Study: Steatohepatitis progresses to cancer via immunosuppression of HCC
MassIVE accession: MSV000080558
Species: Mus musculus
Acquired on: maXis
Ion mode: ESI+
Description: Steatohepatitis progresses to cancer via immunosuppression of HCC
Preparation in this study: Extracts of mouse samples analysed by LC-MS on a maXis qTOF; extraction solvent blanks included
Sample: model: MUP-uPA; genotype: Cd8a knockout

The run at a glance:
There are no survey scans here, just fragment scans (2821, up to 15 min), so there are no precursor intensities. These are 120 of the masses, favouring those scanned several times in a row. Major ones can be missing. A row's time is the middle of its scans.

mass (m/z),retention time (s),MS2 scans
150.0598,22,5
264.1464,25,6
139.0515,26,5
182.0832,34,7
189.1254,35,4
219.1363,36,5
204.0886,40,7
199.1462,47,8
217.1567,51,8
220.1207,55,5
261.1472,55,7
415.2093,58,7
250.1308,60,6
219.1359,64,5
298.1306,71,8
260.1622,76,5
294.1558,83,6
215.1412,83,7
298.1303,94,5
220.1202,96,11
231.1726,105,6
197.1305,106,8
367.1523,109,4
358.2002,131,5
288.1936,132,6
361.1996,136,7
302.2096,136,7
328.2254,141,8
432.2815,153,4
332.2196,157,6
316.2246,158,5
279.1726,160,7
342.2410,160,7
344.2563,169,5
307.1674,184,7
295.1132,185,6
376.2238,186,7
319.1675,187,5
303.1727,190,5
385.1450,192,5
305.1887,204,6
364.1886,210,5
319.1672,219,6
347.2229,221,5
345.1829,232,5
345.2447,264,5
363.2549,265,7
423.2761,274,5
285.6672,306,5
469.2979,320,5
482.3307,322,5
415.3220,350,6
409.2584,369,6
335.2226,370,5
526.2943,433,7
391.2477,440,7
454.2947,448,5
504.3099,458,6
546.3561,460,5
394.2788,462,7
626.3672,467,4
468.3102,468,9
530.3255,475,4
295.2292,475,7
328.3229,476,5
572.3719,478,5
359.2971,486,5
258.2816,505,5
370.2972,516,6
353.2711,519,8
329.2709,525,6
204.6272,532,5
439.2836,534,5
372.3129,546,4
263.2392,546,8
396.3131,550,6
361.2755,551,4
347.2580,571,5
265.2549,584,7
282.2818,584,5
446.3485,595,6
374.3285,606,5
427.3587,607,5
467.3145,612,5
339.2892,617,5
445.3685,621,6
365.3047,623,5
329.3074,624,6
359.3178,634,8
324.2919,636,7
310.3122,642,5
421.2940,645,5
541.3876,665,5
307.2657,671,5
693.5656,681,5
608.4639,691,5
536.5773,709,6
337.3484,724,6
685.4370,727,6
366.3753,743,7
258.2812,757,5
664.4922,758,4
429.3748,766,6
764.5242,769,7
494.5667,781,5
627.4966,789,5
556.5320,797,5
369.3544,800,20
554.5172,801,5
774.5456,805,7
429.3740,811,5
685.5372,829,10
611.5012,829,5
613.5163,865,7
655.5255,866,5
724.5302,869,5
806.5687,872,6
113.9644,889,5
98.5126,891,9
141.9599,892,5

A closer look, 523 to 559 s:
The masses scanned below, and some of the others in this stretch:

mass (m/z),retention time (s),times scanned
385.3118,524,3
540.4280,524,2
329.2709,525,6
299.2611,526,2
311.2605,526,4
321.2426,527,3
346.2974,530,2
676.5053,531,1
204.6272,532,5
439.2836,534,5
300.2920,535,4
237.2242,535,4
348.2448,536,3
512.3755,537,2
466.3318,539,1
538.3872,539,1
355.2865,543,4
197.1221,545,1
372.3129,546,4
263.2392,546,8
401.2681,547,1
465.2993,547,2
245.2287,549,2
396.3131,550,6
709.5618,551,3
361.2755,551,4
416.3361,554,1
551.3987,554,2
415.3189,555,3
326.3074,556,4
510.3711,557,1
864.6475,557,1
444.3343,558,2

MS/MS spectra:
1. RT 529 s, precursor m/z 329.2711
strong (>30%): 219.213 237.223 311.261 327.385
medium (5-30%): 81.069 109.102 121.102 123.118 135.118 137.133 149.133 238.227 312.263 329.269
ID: Likely the lipid MG 16:1 (C19H36O4, [M+H]+). (p = 0.77).
Annotated peaks:
- m/z 81.069 C6H9+
- m/z 109.102 C8H13+
- m/z 121.102 C9H13+
- m/z 123.118 C9H15+
- m/z 135.118 C10H15+
- m/z 137.133 C10H17+
- m/z 149.133 C11H17+
- m/z 219.213 C16H27+
- m/z 237.223 C16H29O+
- m/z 311.261 C19H35O3+
- m/z 329.269 C19H37O4+ (precursor)

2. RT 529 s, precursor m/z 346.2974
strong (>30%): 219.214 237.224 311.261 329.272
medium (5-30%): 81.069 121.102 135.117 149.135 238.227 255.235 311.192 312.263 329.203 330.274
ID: Comes out with scan 1, and the two masses fit one molecule, C19H36O4, as [M+H]+ there and [M+NH4]+ here. Likely the lipid MG 16:1 (C19H36O4, [M+NH4]+). (p = 0.78).
Annotated peaks:
- m/z 81.069 C6H9+
- m/z 121.102 C9H13+
- m/z 135.117 C10H15+
- m/z 149.135 C11H17+
- m/z 219.214 C16H27+
- m/z 237.224 C16H29O+
- m/z 255.235 C16H31O2+
- m/z 311.261 C19H35O3+
- m/z 329.272 C19H37O4+

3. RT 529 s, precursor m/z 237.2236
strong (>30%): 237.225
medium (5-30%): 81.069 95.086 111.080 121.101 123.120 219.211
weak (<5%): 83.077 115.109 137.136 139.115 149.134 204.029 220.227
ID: Composition C16H29O+; not identified further. (p = 0.99).
Annotated peaks:
- m/z 81.069 C6H9+
- m/z 95.086 C7H11+
- m/z 111.080 C7H11O+
- m/z 121.101 C9H13+
- m/z 149.134 C11H17+
- m/z 219.211 C16H27+
- m/z 237.225 C16H29O+ (precursor)
Ranked candidates for C16H28O [M+H]+:
- Ambroxide, CC1(C)CCCC2(C)C1CCC1(C)OCCC12 18%
- something else 82%

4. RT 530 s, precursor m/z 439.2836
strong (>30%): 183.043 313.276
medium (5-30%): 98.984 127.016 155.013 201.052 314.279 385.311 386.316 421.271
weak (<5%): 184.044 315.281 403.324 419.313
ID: [M+H]+ of C21H43O7P; a weak lead is CCCCCCCCCCCCCCCC(=O)OCC(O)COP(=O)(O)OCC or something close to it. (p = 0.59). Class: Glycerophospholipids.
Annotated peaks:
- m/z 98.984 H4O4P+
- m/z 127.016 C2H8O4P+
- m/z 183.043 C5H12O5P+
- m/z 201.052 C5H14O6P+
- m/z 313.276 C19H37O3+
- m/z 421.271 C21H42O6P+

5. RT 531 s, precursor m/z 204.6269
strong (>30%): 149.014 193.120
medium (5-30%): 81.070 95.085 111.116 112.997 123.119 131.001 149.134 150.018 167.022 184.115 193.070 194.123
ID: Not annotated.

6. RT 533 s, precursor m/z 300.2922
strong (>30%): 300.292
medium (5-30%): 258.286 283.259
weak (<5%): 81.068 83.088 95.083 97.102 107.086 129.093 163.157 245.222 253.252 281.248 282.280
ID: Tentative composition C18H38NO2+.

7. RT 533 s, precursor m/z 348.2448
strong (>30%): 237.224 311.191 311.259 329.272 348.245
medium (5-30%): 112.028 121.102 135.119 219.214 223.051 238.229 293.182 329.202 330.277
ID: Fragments with one fitting formula: 135.119 C10H15+.

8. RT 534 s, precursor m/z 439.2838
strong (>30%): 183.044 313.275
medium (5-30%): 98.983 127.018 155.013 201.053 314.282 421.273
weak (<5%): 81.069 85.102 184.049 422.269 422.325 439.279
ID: [M+H]+ of C21H43O7P; a weak lead is CCCCCCCCCCCCCCCC(=O)OCC(O)COP(=O)(O)OCC or something close to it. (p = 0.66). Class: Glycerophospholipids.
Annotated peaks:
- m/z 98.983 H4O4P+
- m/z 201.053 C5H14O6P+
- m/z 313.275 C19H37O3+
- m/z 421.273 C21H42O6P+

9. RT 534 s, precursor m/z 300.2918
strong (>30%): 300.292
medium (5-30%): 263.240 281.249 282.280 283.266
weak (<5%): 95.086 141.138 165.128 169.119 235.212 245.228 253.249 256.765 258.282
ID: Composition C18H38NO2+; not identified further.

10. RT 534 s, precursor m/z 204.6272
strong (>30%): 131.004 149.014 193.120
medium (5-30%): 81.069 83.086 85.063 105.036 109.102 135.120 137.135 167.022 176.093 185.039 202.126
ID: No annotation.

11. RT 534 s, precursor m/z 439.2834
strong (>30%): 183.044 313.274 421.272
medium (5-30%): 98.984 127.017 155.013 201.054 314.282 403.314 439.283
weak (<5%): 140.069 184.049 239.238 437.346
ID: [M+H]+ of C21H43O7P; a weak lead is CCCCCCCCCCCCCCCC(=O)OCC(O)COP(=O)(O)OCC or something close to it. (p = 0.58).
Annotated peaks:
- m/z 98.984 H4O4P+
- m/z 239.238 C16H31O+
- m/z 313.274 C19H37O3+
- m/z 421.272 C21H42O6P+
- m/z 439.283 C21H44O7P+ (precursor)

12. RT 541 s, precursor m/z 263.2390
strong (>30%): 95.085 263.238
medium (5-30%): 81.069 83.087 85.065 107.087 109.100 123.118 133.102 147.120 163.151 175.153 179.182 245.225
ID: Composition C18H31O+; not identified further. (p = 1.00). Class: Fatty Acyls. Possibly formed in the source.
Annotated peaks:
- m/z 81.069 C6H9+
- m/z 83.087 C6H11+
- m/z 85.065 C5H9O+
- m/z 95.085 C7H11+
- m/z 107.087 C8H11+
- m/z 109.100 C8H13+
- m/z 123.118 C9H15+
- m/z 133.102 C10H13+
- m/z 147.120 C11H15+
- m/z 163.151 C12H19+
- m/z 179.182 C13H23+
- m/z 245.225 C18H29+
- m/z 263.238 C18H31O+ (precursor)

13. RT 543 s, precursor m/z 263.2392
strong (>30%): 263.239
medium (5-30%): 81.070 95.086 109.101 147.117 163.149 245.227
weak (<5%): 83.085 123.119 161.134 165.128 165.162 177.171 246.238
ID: Composition C18H31O+; not identified further. Possibly formed in the source. (p = 0.93).
Annotated peaks:
- m/z 81.070 C6H9+
- m/z 83.085 C6H11+
- m/z 95.086 C7H11+
- m/z 109.101 C8H13+
- m/z 123.119 C9H15+
- m/z 147.117 C11H15+
- m/z 161.134 C12H17+
- m/z 163.149 C12H19+
- m/z 165.128 C11H17O+
- m/z 245.227 C18H29+
- m/z 263.239 C18H31O+ (precursor)

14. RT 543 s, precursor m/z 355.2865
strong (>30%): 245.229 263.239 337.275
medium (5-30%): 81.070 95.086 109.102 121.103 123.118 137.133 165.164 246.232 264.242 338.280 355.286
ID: Lipid MG 18:2 (C21H38O4, [M+H]+), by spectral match.
Annotated peaks:
- m/z 81.070 C6H9+
- m/z 95.086 C7H11+
- m/z 109.102 C8H13+
- m/z 121.103 C9H13+
- m/z 123.118 C9H15+
- m/z 137.133 C10H17+
- m/z 165.164 C12H21+
- m/z 245.229 C18H29+
- m/z 263.239 C18H31O+
- m/z 337.275 C21H37O3+
- m/z 355.286 C21H39O4+ (precursor)

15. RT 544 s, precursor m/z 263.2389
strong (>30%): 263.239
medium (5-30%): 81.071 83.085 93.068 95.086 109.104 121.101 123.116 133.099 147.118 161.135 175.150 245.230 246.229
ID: Composition C18H31O+; not identified further. Possibly formed in the source. (p = 1.00).
Annotated peaks:
- m/z 81.071 C6H9+
- m/z 83.085 C6H11+
- m/z 95.086 C7H11+
- m/z 121.101 C9H13+
- m/z 123.116 C9H15+
- m/z 147.118 C11H15+
- m/z 161.135 C12H17+
- m/z 175.150 C13H19+
- m/z 245.230 C18H29+
- m/z 263.239 C18H31O+ (precursor)

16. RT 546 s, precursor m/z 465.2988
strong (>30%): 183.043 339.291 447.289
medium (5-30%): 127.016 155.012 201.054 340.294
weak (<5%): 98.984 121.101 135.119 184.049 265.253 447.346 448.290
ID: Likely formula C23H45O7P ([M+H]+, ion C23H46O7P+). (p = 0.97).
Annotated peaks:
- m/z 127.016 C2H8O4P+
- m/z 155.012 C3H8O5P+
- m/z 339.291 C21H39O3+
- m/z 447.289 C23H44O6P+
Ranked candidates for C23H45O7P [M+H]+:
- CCCCCCCCC=CCCCCCCCC(=O)OCC(O)COP(=O)(O)OCC 50%
- CCCCCCCCC=CCCCCCCCC(=O)OCC(O)COP(=O)(OC)OC 18%
- something else 32%

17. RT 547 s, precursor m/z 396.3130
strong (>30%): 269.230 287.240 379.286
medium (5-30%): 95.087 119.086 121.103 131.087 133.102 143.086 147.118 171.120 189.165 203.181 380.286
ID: Composition C23H42NO4+; not identified further. (p = 1.00).
Annotated peaks:
- m/z 95.087 C7H11+
- m/z 119.086 C9H11+
- m/z 121.103 C9H13+
- m/z 131.087 C10H11+
- m/z 133.102 C10H13+
- m/z 143.086 C11H11+
- m/z 147.118 C11H15+
- m/z 189.165 C14H21+
- m/z 203.181 C15H23+
- m/z 269.230 C20H29+
- m/z 287.240 C20H31O+
- m/z 379.286 C23H39O4+

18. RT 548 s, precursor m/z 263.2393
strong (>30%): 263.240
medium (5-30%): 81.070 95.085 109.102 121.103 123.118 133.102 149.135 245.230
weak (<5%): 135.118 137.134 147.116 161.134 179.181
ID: Composition C18H31O+; not identified further. Possibly formed in the source. (p = 1.00).
Annotated peaks:
- m/z 81.070 C6H9+
- m/z 95.085 C7H11+
- m/z 109.102 C8H13+
- m/z 121.103 C9H13+
- m/z 123.118 C9H15+
- m/z 133.102 C10H13+
- m/z 135.118 C10H15+
- m/z 137.134 C10H17+
- m/z 147.116 C11H15+
- m/z 149.135 C11H17+
- m/z 161.134 C12H17+
- m/z 179.181 C13H23+
- m/z 245.230 C18H29+
- m/z 263.240 C18H31O+ (precursor)

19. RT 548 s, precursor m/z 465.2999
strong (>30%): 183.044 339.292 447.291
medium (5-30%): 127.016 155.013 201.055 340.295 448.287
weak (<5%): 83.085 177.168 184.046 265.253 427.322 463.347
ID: Likely formula C23H45O7P ([M+H]+, ion C23H46O7P+). (p = 0.97).
Annotated peaks:
- m/z 127.016 C2H8O4P+
- m/z 339.292 C21H39O3+
- m/z 447.291 C23H44O6P+
Ranked candidates for C23H45O7P [M+H]+:
- CCCCCCCCC=CCCCCCCCC(=O)OCC(O)COP(=O)(O)OCC 50%
- CCCCCCCCC=CCCCCCCCC(=O)OCC(O)COP(=O)(OC)OC 18%
- something else 32%

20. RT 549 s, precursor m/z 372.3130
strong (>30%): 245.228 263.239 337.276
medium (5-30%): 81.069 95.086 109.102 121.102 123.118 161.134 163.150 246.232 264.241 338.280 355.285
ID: Appears at about the same time as scan 14, and together they fit one molecule, C21H38O4, as [M+H]+ there and [M+NH4]+ here. Level 3: C21H38O4 | [M+NH4]+ | MG 18:2 or isomer. The chain is known only by its carbons and double bonds.
Annotated peaks:
- m/z 81.069 C6H9+
- m/z 95.086 C7H11+
- m/z 109.102 C8H13+
- m/z 121.102 C9H13+
- m/z 123.118 C9H15+
- m/z 161.134 C12H17+
- m/z 163.150 C12H19+
- m/z 245.228 C18H29+
- m/z 263.239 C18H31O+
- m/z 337.276 C21H37O3+

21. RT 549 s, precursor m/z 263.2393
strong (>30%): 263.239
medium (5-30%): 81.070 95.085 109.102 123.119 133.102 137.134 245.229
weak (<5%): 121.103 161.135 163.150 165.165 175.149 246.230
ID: Composition C18H31O+; not identified further. Possibly formed in the source. (p = 1.00).
Annotated peaks:
- m/z 81.070 C6H9+
- m/z 95.085 C7H11+
- m/z 109.102 C8H13+
- m/z 121.103 C9H13+
- m/z 123.119 C9H15+
- m/z 133.102 C10H13+
- m/z 137.134 C10H17+
- m/z 161.135 C12H17+
- m/z 163.150 C12H19+
- m/z 165.165 C12H21+
- m/z 175.149 C13H19+
- m/z 245.229 C18H29+
- m/z 263.239 C18H31O+ (precursor)

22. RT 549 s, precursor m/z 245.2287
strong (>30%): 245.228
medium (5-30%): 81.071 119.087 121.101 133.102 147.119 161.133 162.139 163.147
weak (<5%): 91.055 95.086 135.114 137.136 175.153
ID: Composition C18H29+; not identified further. Possibly formed in the source. (p = 1.00).
Annotated peaks:
- m/z 81.071 C6H9+
- m/z 91.055 C7H7+
- m/z 95.086 C7H11+
- m/z 119.087 C9H11+
- m/z 121.101 C9H13+
- m/z 133.102 C10H13+
- m/z 147.119 C11H15+
- m/z 161.133 C12H17+
- m/z 245.228 C18H29+ (precursor)

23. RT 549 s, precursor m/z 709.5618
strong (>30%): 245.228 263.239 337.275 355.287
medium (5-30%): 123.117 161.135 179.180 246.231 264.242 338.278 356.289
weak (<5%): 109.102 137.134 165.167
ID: Composition C42H77O8+; not identified further. (p = 1.00).
Annotated peaks:
- m/z 109.102 C8H13+
- m/z 123.117 C9H15+
- m/z 137.134 C10H17+
- m/z 161.135 C12H17+
- m/z 165.167 C12H21+
- m/z 179.180 C13H23+
- m/z 245.228 C18H29+
- m/z 263.239 C18H31O+
- m/z 337.275 C21H37O3+
- m/z 355.287 C21H39O4+

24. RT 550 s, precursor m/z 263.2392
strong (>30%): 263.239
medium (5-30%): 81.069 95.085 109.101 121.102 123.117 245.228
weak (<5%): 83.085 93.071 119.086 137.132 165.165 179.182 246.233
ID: Composition C18H31O+; not identified further. Possibly formed in the source. (p = 1.00).
Annotated peaks:
- m/z 81.069 C6H9+
- m/z 83.085 C6H11+
- m/z 93.071 C7H9+
- m/z 95.085 C7H11+
- m/z 109.101 C8H13+
- m/z 119.086 C9H11+
- m/z 121.102 C9H13+
- m/z 123.117 C9H15+
- m/z 137.132 C10H17+
- m/z 165.165 C12H21+
- m/z 179.182 C13H23+
- m/z 245.228 C18H29+
- m/z 263.239 C18H31O+ (precursor)

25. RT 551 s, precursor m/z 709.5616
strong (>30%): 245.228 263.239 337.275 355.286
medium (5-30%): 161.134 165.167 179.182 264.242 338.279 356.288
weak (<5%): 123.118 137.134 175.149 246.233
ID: Composition C42H77O8+; not identified further. (p = 1.00).
Annotated peaks:
- m/z 123.118 C9H15+
- m/z 137.134 C10H17+
- m/z 161.134 C12H17+
- m/z 175.149 C13H19+
- m/z 179.182 C13H23+
- m/z 245.228 C18H29+
- m/z 263.239 C18H31O+
- m/z 337.275 C21H37O3+
- m/z 355.286 C21H39O4+

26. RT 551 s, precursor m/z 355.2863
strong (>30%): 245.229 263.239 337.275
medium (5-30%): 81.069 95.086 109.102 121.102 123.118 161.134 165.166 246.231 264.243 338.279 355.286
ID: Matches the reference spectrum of MG 18:2: C21H38O4, ion [M+H]+.
Annotated peaks:
- m/z 81.069 C6H9+
- m/z 95.086 C7H11+
- m/z 109.102 C8H13+
- m/z 121.102 C9H13+
- m/z 123.118 C9H15+
- m/z 161.134 C12H17+
- m/z 165.166 C12H21+
- m/z 245.229 C18H29+
- m/z 263.239 C18H31O+
- m/z 337.275 C21H37O3+
- m/z 355.286 C21H39O4+ (precursor)

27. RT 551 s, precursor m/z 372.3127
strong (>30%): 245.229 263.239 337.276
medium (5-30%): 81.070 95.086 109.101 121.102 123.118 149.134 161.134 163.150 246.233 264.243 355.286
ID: Elutes with scan 14, and the two masses fit one molecule, C21H38O4, as [M+H]+ there and [M+NH4]+ here. Level 3: C21H38O4 | [M+NH4]+ | MG 18:2 or isomer.
Annotated peaks:
- m/z 81.070 C6H9+
- m/z 95.086 C7H11+
- m/z 109.101 C8H13+
- m/z 121.102 C9H13+
- m/z 123.118 C9H15+
- m/z 149.134 C11H17+
- m/z 161.134 C12H17+
- m/z 163.150 C12H19+
- m/z 245.229 C18H29+
- m/z 263.239 C18H31O+
- m/z 337.276 C21H37O3+

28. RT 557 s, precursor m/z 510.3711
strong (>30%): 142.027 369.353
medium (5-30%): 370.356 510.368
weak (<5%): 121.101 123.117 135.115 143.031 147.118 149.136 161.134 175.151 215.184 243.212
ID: C29H52NO4P, [M+H]+: CC(CCCC(C)C)C1CCC2C3CC=C4CC(OP(=O)(O)OCCN)CCC4(C)C3CCC12C or an isomer (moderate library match).
Annotated peaks:
- m/z 121.101 C9H13+
- m/z 123.117 C9H15+
- m/z 142.027 C2H9NO4P+
- m/z 147.118 C11H15+
- m/z 161.134 C12H17+
- m/z 175.151 C13H19+
- m/z 243.212 C18H27+
- m/z 369.353 C27H45+
- m/z 510.368 C29H53NO4P+ (precursor)

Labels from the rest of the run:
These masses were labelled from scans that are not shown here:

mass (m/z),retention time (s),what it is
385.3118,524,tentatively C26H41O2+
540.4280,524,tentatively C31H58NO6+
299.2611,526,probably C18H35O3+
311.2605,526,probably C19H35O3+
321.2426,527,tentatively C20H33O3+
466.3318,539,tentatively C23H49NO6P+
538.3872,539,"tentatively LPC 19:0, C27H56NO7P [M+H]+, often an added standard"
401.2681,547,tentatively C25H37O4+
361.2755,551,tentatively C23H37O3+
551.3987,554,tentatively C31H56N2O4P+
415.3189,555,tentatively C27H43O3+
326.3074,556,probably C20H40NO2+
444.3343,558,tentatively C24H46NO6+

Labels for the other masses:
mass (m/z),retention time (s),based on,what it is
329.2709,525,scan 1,"likely MG 16:1, C19H36O4 [M+H]+"
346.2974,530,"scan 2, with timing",probably [M+NH4]+ of the molecule that gives 329.2709 (likely MG 16:1)
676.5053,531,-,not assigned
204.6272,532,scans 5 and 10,not assigned
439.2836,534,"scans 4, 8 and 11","tentatively CCCCCCCCCCCCCCCC(=O)OCC(O)COP(=O)(O)OCC or an isomer, C21H43O7P [M+H]+"
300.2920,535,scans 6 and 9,tentatively C18H38NO2+
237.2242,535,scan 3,C16H29O+
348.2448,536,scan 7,not assigned
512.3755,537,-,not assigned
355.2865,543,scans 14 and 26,"putatively MG 18:2, C21H38O4 [M+H]+"
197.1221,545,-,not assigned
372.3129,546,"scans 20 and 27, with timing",probably [M+NH4]+ of the molecule that gives 355.2865 (putatively MG 18:2)
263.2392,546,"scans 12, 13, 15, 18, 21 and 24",C18H31O+
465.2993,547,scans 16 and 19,probably C23H45O7P [M+H]+
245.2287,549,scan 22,C18H29+
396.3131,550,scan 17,C23H42NO4+
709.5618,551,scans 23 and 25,C42H77O8+
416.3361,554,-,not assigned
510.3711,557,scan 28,"tentatively CC(C)CCCC(C)C1CCC2C3CC=C4CC(OP(=O)(O)OCCN)CCC4(C)C3CCC12C or an isomer, C29H52NO4P [M+H]+"
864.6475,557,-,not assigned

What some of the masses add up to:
- At 525 s, 2 masses probably come from one molecule, likely MG 16:1 (C19H36O4): 329.2709 [M+H]+ and 346.2974 [M+NH4]+.
- At 543 s, 2 masses probably come from one molecule, putatively MG 18:2 (C21H38O4): 355.2865 [M+H]+ and 372.3129 [M+NH4]+.